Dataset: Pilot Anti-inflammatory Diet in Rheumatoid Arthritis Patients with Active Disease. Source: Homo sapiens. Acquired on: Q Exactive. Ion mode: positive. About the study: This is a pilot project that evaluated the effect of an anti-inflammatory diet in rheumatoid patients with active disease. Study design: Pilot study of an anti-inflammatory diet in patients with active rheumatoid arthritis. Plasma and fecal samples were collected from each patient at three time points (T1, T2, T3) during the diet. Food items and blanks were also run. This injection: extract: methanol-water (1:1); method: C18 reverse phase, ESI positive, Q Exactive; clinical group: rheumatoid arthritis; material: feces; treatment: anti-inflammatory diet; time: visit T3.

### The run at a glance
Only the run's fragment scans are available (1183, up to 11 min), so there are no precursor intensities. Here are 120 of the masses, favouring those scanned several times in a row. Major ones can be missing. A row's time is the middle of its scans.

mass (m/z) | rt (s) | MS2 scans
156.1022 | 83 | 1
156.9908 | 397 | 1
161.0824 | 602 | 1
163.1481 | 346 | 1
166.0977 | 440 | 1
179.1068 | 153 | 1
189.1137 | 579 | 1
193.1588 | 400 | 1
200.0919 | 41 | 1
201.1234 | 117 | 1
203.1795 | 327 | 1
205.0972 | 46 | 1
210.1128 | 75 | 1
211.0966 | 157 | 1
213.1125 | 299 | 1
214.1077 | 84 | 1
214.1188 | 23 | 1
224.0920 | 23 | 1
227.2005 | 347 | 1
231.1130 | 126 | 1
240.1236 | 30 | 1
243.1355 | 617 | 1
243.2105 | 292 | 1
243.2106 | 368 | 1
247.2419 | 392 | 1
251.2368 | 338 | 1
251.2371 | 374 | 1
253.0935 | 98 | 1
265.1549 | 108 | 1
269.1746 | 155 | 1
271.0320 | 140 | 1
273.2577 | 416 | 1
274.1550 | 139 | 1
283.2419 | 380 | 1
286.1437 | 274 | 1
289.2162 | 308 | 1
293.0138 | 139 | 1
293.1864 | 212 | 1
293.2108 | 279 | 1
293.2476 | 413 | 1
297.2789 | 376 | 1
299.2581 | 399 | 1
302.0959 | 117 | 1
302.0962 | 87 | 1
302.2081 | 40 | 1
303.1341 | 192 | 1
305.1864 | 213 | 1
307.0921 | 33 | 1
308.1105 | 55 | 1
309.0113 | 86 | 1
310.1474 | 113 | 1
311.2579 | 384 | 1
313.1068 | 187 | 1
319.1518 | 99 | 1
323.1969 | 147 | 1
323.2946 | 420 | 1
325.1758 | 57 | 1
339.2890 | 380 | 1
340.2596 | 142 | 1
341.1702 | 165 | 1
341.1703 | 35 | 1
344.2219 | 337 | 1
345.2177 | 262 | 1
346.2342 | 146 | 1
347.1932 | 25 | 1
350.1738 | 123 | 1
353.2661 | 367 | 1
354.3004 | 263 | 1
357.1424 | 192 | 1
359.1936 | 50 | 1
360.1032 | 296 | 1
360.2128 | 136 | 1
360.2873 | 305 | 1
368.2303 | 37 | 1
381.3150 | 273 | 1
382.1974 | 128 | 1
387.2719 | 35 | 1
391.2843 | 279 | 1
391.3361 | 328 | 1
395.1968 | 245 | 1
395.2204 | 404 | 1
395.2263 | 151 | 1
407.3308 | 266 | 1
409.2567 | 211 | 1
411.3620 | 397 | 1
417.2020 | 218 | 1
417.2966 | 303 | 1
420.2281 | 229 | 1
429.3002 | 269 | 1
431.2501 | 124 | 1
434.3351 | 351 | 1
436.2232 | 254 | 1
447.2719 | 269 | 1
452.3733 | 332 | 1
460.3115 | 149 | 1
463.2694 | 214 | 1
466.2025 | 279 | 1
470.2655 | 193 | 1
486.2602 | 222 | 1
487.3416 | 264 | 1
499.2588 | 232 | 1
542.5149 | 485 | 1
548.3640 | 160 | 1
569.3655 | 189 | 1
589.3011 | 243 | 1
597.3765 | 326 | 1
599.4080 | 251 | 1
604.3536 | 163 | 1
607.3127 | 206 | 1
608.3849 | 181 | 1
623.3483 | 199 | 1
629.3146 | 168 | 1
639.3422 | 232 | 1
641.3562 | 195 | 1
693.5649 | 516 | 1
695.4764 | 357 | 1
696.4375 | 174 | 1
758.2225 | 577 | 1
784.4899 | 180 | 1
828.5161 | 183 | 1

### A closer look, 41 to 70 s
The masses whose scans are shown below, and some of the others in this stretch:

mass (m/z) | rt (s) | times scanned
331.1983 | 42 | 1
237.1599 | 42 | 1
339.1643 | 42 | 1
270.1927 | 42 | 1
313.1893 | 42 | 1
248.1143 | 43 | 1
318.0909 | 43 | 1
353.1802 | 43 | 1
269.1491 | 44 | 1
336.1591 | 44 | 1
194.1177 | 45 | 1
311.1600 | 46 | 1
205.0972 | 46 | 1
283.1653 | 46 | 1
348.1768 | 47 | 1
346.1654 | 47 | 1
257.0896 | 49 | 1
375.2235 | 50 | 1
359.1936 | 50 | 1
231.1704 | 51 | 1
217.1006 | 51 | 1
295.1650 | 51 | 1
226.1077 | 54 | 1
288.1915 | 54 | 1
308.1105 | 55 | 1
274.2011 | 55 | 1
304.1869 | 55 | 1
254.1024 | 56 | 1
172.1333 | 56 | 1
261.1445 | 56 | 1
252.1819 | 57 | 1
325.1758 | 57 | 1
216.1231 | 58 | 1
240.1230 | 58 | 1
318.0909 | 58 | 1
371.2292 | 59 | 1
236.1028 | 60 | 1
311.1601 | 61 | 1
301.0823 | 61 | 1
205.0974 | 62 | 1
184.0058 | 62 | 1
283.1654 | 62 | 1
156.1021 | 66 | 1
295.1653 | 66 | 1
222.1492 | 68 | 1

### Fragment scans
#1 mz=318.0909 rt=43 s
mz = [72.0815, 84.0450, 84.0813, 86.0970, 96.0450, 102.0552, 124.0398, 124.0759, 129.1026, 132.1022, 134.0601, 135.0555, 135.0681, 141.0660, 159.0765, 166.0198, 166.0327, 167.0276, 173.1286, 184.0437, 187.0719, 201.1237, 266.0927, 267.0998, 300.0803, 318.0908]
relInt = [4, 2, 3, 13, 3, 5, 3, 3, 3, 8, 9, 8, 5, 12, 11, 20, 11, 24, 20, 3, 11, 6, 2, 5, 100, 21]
C15H16N3O3S+; most likely C15H15N3O3S as [M+H]+. No structure assigned.
Fragment ions: m/z 102.0552 C4H8NO2+; m/z 134.0601 C8H8NO+ (C7H8N2O2S lost); m/z 135.0555 C7H7N2O+ (C8H9NO2S lost); m/z 141.0660 C6H9N2O2+ (C9H7NOS lost); m/z 159.0765 C6H11N2O3+ (C9H5NS lost); m/z 166.0198 C7H6N2OS+•; m/z 166.0327 C8H8NOS+ (C7H8N2O2 lost); m/z 167.0276 C7H7N2OS+ (C8H9NO2 lost); m/z 300.0803 C15H14N3O2S+ (H2O lost); m/z 318.0908 precursor
Possible structures for C15H15N3O3S [M+H]+ (probability): Cc1c(CSc2nc3ccc(O)cc3[nH]2)[nH]cc(CO)c1=O (in silico) 10%; other 90%

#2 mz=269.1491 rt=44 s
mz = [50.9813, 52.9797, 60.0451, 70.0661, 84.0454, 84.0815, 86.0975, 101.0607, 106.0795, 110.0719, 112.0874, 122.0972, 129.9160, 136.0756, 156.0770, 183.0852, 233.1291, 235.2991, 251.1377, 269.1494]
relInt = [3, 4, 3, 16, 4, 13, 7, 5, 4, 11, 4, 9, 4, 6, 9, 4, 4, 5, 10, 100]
Ion formula probably C13H21N2O4+. This ion alone may not settle the call.
Fragment ions: m/z 60.0451 C2H6NO+; m/z 70.0661 C4H8N+ (C9H13NO4 lost); m/z 84.0454 C4H6NO+ (C9H15NO3 lost); m/z 84.0815 C5H10N+ (C8H11NO4 lost); m/z 86.0975 C5H12N+ (C8H9NO4 lost); m/z 101.0607 C5H9O2+ (C8H12N2O2 lost); m/z 122.0972 C8H12N+ (C5H9NO4 lost); m/z 136.0756 C8H10NO+ (C5H11NO3 lost); m/z 233.1291 C13H17N2O2+ (2 H2O lost); m/z 269.1494 precursor

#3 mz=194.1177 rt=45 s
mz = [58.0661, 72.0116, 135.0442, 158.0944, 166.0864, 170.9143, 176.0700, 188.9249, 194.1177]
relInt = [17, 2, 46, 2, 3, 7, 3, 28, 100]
Tentatively (4-carboxyphenyl)methyl-trimethylazanium, C[N+](C)(C)Cc1ccc(C(=O)O)cc1 (C11H16NO2, [M]+).
Fragment ions: m/z 58.0661 C3H8N+ (C8H8O2 lost); m/z 135.0442 C8H7O2+ (C3H9N lost); m/z 166.0864 C9H12NO2+ (C2H4 lost); m/z 194.1177 precursor
Possible structures for C11H16NO2 [M]+ (probability): (4-carboxyphenyl)methyl-trimethylazanium, C[N+](C)(C)Cc1ccc(C(=O)O)cc1 67%; (3-carboxyphenyl)methyl-trimethylazanium, C[N+](C)(C)Cc1cccc(C(=O)O)c1 3%; other 30%

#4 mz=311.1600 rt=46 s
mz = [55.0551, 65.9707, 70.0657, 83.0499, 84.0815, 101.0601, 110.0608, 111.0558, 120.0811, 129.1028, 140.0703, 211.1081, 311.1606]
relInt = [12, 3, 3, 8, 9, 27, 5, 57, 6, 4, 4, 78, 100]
Ion formula probably C15H23N2O5+. A better scan would help confirm this.
Fragment ions: m/z 55.0551 C4H7+; m/z 70.0657 C4H8N+; m/z 83.0499 C5H7O+; m/z 84.0815 C5H10N+; m/z 101.0601 C5H9O2+; m/z 110.0608 C6H8NO+; m/z 111.0558 C5H7N2O+; m/z 120.0811 C8H10N+ (C7H13NO5 lost); m/z 129.1028 C6H13N2O+ (C9H10O4 lost); m/z 140.0703 C7H10NO2+ (C8H13NO3 lost); m/z 211.1081 C10H15N2O3+ (C5H8O2 lost); m/z 311.1606 precursor

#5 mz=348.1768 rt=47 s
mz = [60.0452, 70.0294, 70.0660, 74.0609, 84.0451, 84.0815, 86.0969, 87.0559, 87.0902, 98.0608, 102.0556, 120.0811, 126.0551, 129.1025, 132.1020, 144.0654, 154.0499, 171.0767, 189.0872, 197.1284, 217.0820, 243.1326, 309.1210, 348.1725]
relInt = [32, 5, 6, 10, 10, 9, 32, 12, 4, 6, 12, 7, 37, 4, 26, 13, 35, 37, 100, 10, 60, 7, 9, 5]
C14H26N3O7+; most likely C14H25N3O7 as [M+H]+. No structure assigned.
Fragment ions: m/z 60.0452 C2H6NO+; m/z 70.0294 C3H4NO+; m/z 70.0660 C4H8N+; m/z 74.0609 C3H8NO+; m/z 84.0451 C4H6NO+; m/z 84.0815 C5H10N+; m/z 86.0969 C5H12N+; m/z 87.0559 C3H7N2O+; m/z 98.0608 C5H8NO+; m/z 102.0556 C4H8NO2+; m/z 120.0811 C8H10N+; m/z 126.0551 C6H8NO2+; m/z 129.1025 C6H13N2O+; m/z 132.1020 C6H14NO2+; m/z 144.0654 C6H10NO3+; m/z 154.0499 C7H8NO3+ (C7H18N2O4 lost); m/z 171.0767 C7H11N2O3+ (C7H15NO4 lost); m/z 189.0872 C7H13N2O4+ (C7H13NO3 lost); m/z 197.1284 C10H17N2O2+ (C4H9NO5 lost); m/z 217.0820 C8H13N2O5+ (C6H13NO2 lost)
Possible structures for C14H25N3O7 [M+H]+ (probability): Ser-Glu-Leu, CC(C)CC(NC(=O)C(CCC(=O)O)NC(=O)C(N)CO)C(=O)O 24%; Ser-Glu-Ile, CCC(C)C(NC(=O)C(CCC(=O)O)NC(=O)C(N)CO)C(=O)O 7%; other 69%

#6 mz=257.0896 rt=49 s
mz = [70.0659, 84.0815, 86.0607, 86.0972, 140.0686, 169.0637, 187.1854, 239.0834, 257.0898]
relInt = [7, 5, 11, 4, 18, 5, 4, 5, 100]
Ion formula probably C12H14N2NaO3+. This ion alone may not settle the call.

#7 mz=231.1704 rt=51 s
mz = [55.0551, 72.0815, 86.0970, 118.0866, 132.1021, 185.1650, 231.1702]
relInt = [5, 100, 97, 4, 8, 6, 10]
Putatively ValylIsoleucine (C11H22N2O3, [M+H]+): CCC(C)C(NC(=O)C(N)C(C)C)C(=O)O No standard was run, so an isomer is possible.
Fragment ions: m/z 55.0551 C4H7+ (C7H16N2O3 lost); m/z 72.0815 C4H10N+ (C7H13NO3 lost); m/z 86.0970 C5H12N+ (C6H11NO3 lost); m/z 132.1021 C6H14NO2+ (C5H9NO lost); m/z 185.1650 C10H21N2O+ (CH2O2 lost); m/z 231.1702 precursor

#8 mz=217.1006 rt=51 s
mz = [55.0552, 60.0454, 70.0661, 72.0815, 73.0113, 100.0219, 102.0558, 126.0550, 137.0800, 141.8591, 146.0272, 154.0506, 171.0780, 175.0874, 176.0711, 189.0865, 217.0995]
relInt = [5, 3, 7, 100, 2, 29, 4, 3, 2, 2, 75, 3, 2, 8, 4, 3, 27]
C9H17N2O2S+; most likely C9H16N2O2S as [M+H]+. No structure assigned.
Fragment ions: m/z 55.0552 C4H7+ (C5H10N2O2S lost); m/z 70.0661 C4H8N+ (C5H9NO2S lost); m/z 72.0815 C4H10N+ (C5H7NO2S lost); m/z 100.0219 C4H6NS+ (C5H11NO2 lost); m/z 146.0272 C5H8NO2S+ (C4H9N lost); m/z 217.0995 precursor

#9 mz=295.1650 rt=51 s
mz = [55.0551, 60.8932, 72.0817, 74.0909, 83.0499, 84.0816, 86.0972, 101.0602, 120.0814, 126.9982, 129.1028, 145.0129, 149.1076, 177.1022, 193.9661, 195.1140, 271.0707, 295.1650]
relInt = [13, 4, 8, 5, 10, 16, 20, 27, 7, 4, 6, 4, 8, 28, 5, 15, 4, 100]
C15H23N2O4+; most likely C15H22N2O4 as [M+H]+. No structure assigned.
Fragment ions: m/z 55.0551 C4H7+; m/z 72.0817 C4H10N+; m/z 83.0499 C5H7O+; m/z 84.0816 C5H10N+; m/z 86.0972 C5H12N+; m/z 101.0602 C5H9O2+ (C10H14N2O2 lost); m/z 120.0814 C8H10N+ (C7H13NO4 lost); m/z 129.1028 C6H13N2O+ (C9H10O3 lost); m/z 149.1076 C9H13N2+ (C6H10O4 lost); m/z 177.1022 C10H13N2O+ (C5H10O3 lost); m/z 195.1140 C10H15N2O2+ (C5H8O2 lost); m/z 295.1650 precursor

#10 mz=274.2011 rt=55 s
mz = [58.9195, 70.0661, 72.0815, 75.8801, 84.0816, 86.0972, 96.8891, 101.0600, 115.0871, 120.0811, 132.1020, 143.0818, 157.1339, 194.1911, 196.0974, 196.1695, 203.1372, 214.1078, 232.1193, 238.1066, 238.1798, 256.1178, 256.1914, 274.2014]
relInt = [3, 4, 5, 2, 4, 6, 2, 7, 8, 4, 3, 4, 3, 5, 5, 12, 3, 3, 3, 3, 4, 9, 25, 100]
C14H28NO4+; most likely C14H27NO4 as [M+H]+. No structure assigned.
Fragment ions: m/z 70.0661 C4H8N+; m/z 72.0815 C4H10N+; m/z 84.0816 C5H10N+ (C9H18O4 lost); m/z 86.0972 C5H12N+ (C9H16O4 lost); m/z 101.0600 C5H9O2+ (C9H19NO2 lost); m/z 120.0811 C8H10N+; m/z 132.1020 C6H14NO2+ (C8H14O2 lost); m/z 194.1911 C13H24N+ (CH4O4 lost); m/z 196.1695 C12H22NO+ (C2H6O3 lost); m/z 256.1914 C14H26NO3+ (H2O lost); m/z 274.2014 precursor

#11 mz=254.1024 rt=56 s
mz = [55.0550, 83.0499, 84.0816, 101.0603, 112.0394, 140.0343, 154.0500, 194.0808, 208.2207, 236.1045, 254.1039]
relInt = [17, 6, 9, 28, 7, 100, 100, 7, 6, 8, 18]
The ion is C12H16NO5+. Class: Pyridines and derivatives.
Fragment ions: m/z 55.0550 C4H7+ (C8H9NO5 lost); m/z 83.0499 C5H7O+ (C7H9NO4 lost); m/z 84.0816 C5H10N+ (C7H6O5 lost); m/z 101.0603 C5H9O2+ (C7H7NO3 lost); m/z 112.0394 C5H6NO2+ (C7H10O3 lost); m/z 140.0343 C6H6NO3+ (C6H10O2 lost); m/z 154.0500 C7H8NO3+ (C5H8O2 lost); m/z 194.0808 C10H12NO3+ (C2H4O2 lost); m/z 254.1039 precursor

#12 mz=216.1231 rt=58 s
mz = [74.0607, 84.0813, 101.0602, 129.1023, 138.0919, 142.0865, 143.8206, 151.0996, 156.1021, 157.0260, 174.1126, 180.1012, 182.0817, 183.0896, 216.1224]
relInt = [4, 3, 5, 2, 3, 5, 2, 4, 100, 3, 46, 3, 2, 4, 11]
The ion is C10H18NO4+.
Fragment ions: m/z 74.0607 C3H8NO+ (C7H10O3 lost); m/z 101.0602 C5H9O2+ (C5H9NO2 lost); m/z 142.0865 C7H12NO2+ (C3H6O2 lost); m/z 156.1021 C8H14NO2+ (C2H4O2 lost); m/z 174.1126 C8H16NO3+ (C2H2O lost); m/z 216.1224 precursor

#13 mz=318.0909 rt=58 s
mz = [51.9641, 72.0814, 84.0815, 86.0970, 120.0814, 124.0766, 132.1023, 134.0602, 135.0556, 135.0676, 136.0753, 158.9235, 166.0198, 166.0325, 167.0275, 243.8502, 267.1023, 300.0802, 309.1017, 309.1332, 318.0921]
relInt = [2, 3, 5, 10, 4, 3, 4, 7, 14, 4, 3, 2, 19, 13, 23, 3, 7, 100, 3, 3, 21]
C15H16N3O3S+; most likely C15H15N3O3S as [M+H]+. No structure assigned.
Fragment ions: m/z 84.0815 C5H10N+; m/z 120.0814 C8H10N+ (C7H6N2O3S lost); m/z 134.0602 C8H8NO+ (C7H8N2O2S lost); m/z 135.0556 C7H7N2O+ (C8H9NO2S lost); m/z 166.0198 C7H6N2OS+•; m/z 166.0325 C8H8NOS+ (C7H8N2O2 lost); m/z 167.0275 C7H7N2OS+ (C8H9NO2 lost); m/z 300.0802 C15H14N3O2S+ (H2O lost); m/z 318.0921 precursor
Possible structures for C15H15N3O3S [M+H]+ (probability): Cc1c(CSc2nc3ccc(O)cc3[nH]2)[nH]cc(CO)c1=O (in silico) 10%; other 90%

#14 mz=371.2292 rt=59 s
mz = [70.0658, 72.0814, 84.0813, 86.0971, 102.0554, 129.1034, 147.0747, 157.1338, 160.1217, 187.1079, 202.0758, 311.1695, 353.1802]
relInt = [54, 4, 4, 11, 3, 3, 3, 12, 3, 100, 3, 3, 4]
C17H31N4O5+; most likely C17H30N4O5 as [M+H]+. No structure assigned.
Fragment ions: m/z 70.0658 C4H8N+; m/z 84.0813 C5H10N+; m/z 86.0971 C5H12N+; m/z 157.1338 C8H17N2O+; m/z 187.1079 C8H15N2O3+ (C9H16N2O2 lost)

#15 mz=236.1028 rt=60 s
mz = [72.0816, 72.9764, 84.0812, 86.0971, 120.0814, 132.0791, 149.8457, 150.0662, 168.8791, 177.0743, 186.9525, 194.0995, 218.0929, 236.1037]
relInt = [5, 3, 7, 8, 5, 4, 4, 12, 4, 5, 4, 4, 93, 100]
C11H14N3O3+; most likely C11H13N3O3 as [M+H]+. No structure assigned.
Fragment ions: m/z 72.0816 C4H10N+ (C7H4N2O3 lost); m/z 84.0812 C5H10N+ (C6H4N2O3 lost); m/z 120.0814 C8H10N+ (C3H4N2O3 lost); m/z 150.0662 C7H8N3O+ (C4H6O2 lost); m/z 218.0929 C11H12N3O2+ (H2O lost); m/z 236.1037 precursor

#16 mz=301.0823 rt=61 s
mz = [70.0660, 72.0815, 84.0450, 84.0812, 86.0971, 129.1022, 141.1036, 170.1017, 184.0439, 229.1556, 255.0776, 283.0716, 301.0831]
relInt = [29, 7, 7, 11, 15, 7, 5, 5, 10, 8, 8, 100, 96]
C15H13N2O5+; most likely C15H12N2O5 as [M+H]+. No structure assigned.
Fragment ions: m/z 84.0450 C4H6NO+; m/z 255.0776 C14H11N2O3+ (CH2O2 lost); m/z 283.0716 C15H11N2O4+ (H2O lost); m/z 301.0831 precursor
Possible structures for C15H12N2O5 [M+H]+ (probability): CN(C)c1ccc2nc3c(C(=O)O)cc(=O)c(O)c-3oc2c1 36%; CC(=O)c1cc(N=Nc2ccc(O)c(C(=O)O)c2)ccc1O 9%; 5-[[4-(carboxymethyl)phenyl]diazenyl]-2-hydroxybenzoic acid, O=C(O)Cc1ccc(N=Nc2ccc(O)c(C(=O)O)c2)cc1 7%; other 48%

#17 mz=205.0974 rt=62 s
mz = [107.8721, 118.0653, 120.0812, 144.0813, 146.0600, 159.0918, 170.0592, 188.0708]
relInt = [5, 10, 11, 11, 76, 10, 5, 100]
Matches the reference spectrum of Tryptophan. Formula C11H12N2O2, ion [M+H]+, structure NC(Cc1c[nH]c2ccccc12)C(=O)O. The isomer O=C(O)CNCc1c[nH]c2ccccc12 fits about as well.
Fragment ions: m/z 118.0653 C8H8N+ (C3H5NO2 lost); m/z 144.0813 C10H10N+ (CH3NO2 lost); m/z 146.0600 C9H8NO+ (C2H5NO lost); m/z 159.0918 C10H11N2+ (CH2O2 lost); m/z 188.0708 C11H10NO2+ (NH3 lost)

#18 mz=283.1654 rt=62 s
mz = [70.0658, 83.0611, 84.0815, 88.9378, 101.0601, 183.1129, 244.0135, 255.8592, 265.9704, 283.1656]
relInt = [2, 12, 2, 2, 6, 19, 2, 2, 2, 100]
Ion formula probably C14H23N2O4+.
Fragment ions: m/z 70.0658 C4H8N+; m/z 83.0611 C4H7N2+; m/z 84.0815 C5H10N+ (C9H13NO4 lost); m/z 101.0601 C5H9O2+ (C9H14N2O2 lost); m/z 183.1129 C9H15N2O2+ (C5H8O2 lost); m/z 283.1656 precursor
Possible structures for C14H23N2O4 [M]+ (probability): Cc1n(CCCCC(=O)O)cc[n+]1CCCCC(=O)O (in silico) 16%; other 84%

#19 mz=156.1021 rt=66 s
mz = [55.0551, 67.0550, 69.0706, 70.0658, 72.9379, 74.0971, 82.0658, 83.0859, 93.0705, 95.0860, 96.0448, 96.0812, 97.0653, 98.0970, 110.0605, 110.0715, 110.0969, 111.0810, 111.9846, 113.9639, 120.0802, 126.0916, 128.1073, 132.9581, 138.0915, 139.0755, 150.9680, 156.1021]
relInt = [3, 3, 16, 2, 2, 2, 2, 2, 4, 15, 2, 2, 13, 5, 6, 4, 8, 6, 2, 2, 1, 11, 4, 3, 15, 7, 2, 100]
The ion is C8H14NO2+.
Fragment ions: m/z 55.0551 C4H7+ (C4H7NO2 lost); m/z 67.0550 C5H7+ (C3H7NO2 lost); m/z 69.0706 C5H9+ (C3H5NO2 lost); m/z 70.0658 C4H8N+ (C4H6O2 lost); m/z 74.0971 C4H12N+ (C4H2O2 lost); m/z 82.0658 C5H8N+ (C3H6O2 lost); m/z 83.0859 C6H11+ (C2H3NO2 lost); m/z 93.0705 C7H9+ (CH5NO2 lost); m/z 95.0860 C7H11+ (CH3NO2 lost); m/z 96.0448 C5H6NO+ (C3H8O lost); m/z 96.0812 C6H10N+ (C2H4O2 lost); m/z 97.0653 C6H9O+ (C2H5NO lost); m/z 98.0970 C6H12N+ (C2H2O2 lost); m/z 110.0605 C6H8NO+ (C2H6O lost); m/z 110.0969 C7H12N+ (CH2O2 lost); m/z 111.0810 C7H11O+ (CH3NO lost); m/z 120.0802 C8H10N+ (2 H2O lost); m/z 126.0916 C7H12NO+ (CH2O lost); m/z 128.1073 C7H14NO+ (CO lost); m/z 138.0915 C8H12NO+ (H2O lost); m/z 139.0755 C8H11O2+ (NH3 lost); m/z 156.1021 precursor

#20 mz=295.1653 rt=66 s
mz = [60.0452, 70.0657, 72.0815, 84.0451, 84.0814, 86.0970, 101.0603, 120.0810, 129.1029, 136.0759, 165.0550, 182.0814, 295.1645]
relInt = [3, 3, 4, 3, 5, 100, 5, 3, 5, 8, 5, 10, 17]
Tentatively H-Leu-Tyr-OH, CC(C)CC(N)C(=O)NC(Cc1ccc(O)cc1)C(=O)O or a related isomer (C15H22N2O4, [M+H]+).
Fragment ions: m/z 72.0815 C4H10N+; m/z 84.0814 C5H10N+; m/z 86.0970 C5H12N+; m/z 101.0603 C5H9O2+ (C10H14N2O2 lost); m/z 129.1029 C6H13N2O+ (C9H10O3 lost); m/z 136.0759 C8H10NO+ (C7H13NO3 lost); m/z 165.0550 C9H9O3+ (C6H14N2O lost); m/z 182.0814 C9H12NO3+ (C6H11NO lost); m/z 295.1645 precursor

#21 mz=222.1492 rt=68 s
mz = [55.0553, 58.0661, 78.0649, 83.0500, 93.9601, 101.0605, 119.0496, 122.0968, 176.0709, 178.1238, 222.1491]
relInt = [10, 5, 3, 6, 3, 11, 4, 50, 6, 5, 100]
The ion is C13H20NO2+.
Fragment ions: m/z 55.0553 C4H7+ (C9H13NO2 lost); m/z 58.0661 C3H8N+ (C10H12O2 lost); m/z 83.0500 C5H7O+ (C8H13NO lost); m/z 101.0605 C5H9O2+ (C8H11N lost); m/z 119.0496 C8H7O+ (C5H13NO lost); m/z 122.0968 C8H12N+ (C5H8O2 lost); m/z 178.1238 C11H16NO+ (C2H4O lost); m/z 222.1491 precursor
Possible structures for C13H20NO2 [M]+ (probability): Cc1cc(C)[n+](CCCCC(=O)O)c(C)c1 (in silico) 14%; other 86%

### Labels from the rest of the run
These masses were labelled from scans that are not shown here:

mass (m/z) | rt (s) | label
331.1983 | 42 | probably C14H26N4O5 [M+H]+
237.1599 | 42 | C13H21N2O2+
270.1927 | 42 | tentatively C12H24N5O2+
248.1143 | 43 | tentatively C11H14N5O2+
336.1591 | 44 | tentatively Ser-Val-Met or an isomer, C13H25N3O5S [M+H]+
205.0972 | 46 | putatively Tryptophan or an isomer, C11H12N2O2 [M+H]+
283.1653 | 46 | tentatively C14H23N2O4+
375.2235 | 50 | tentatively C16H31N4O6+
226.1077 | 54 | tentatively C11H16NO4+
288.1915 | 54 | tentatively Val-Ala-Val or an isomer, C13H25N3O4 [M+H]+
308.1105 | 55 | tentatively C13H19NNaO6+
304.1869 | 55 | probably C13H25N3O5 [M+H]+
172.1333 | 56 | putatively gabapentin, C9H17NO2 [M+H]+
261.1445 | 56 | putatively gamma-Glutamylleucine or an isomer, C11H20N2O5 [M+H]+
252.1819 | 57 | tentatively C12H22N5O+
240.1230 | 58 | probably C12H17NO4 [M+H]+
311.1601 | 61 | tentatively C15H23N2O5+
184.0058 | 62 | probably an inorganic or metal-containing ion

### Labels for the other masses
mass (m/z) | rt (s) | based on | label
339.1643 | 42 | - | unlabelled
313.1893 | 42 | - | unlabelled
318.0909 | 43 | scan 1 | probably C15H15N3O3S [M+H]+
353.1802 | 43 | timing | probably [M+Na]+ of the molecule that gives 331.1983 (C14H26N4O5)
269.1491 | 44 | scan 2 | tentatively C13H21N2O4+
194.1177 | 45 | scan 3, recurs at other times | tentatively (4-carboxyphenyl)methyl-trimethylazanium, C11H16NO2 [M]+, usually a lab contaminant (perhaps background, or a peak's tail)
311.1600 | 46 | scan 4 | tentatively C15H23N2O5+
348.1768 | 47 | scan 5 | probably C14H25N3O7 [M+H]+
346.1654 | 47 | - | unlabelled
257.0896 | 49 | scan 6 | tentatively C12H14N2NaO3+
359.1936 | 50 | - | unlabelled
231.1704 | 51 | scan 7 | putatively ValylIsoleucine or an isomer, C11H22N2O3 [M+H]+
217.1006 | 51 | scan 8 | probably C9H16N2O2S [M+H]+
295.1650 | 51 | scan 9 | probably C15H22N2O4 [M+H]+
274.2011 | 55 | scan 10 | probably C14H27NO4 [M+H]+
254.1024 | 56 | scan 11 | C12H16NO5+
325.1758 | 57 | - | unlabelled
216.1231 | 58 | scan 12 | C10H18NO4+
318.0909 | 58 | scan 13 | probably C15H15N3O3S [M+H]+
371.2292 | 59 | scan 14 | probably C17H30N4O5 [M+H]+
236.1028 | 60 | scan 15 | probably C11H13N3O3 [M+H]+
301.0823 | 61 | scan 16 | probably C15H12N2O5 [M+H]+
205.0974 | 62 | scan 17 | putatively Tryptophan or an isomer, C11H12N2O2 [M+H]+
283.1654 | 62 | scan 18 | tentatively C14H23N2O4+
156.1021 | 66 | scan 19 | C8H14NO2+
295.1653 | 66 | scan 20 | tentatively H-Leu-Tyr-OH or an isomer, C15H22N2O4 [M+H]+
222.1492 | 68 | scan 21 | C13H20NO2+

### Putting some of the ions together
- At 42 s, 2 masses probably come from one molecule, C14H26N4O5: 331.1983 [M+H]+ and 353.1802 [M+Na]+.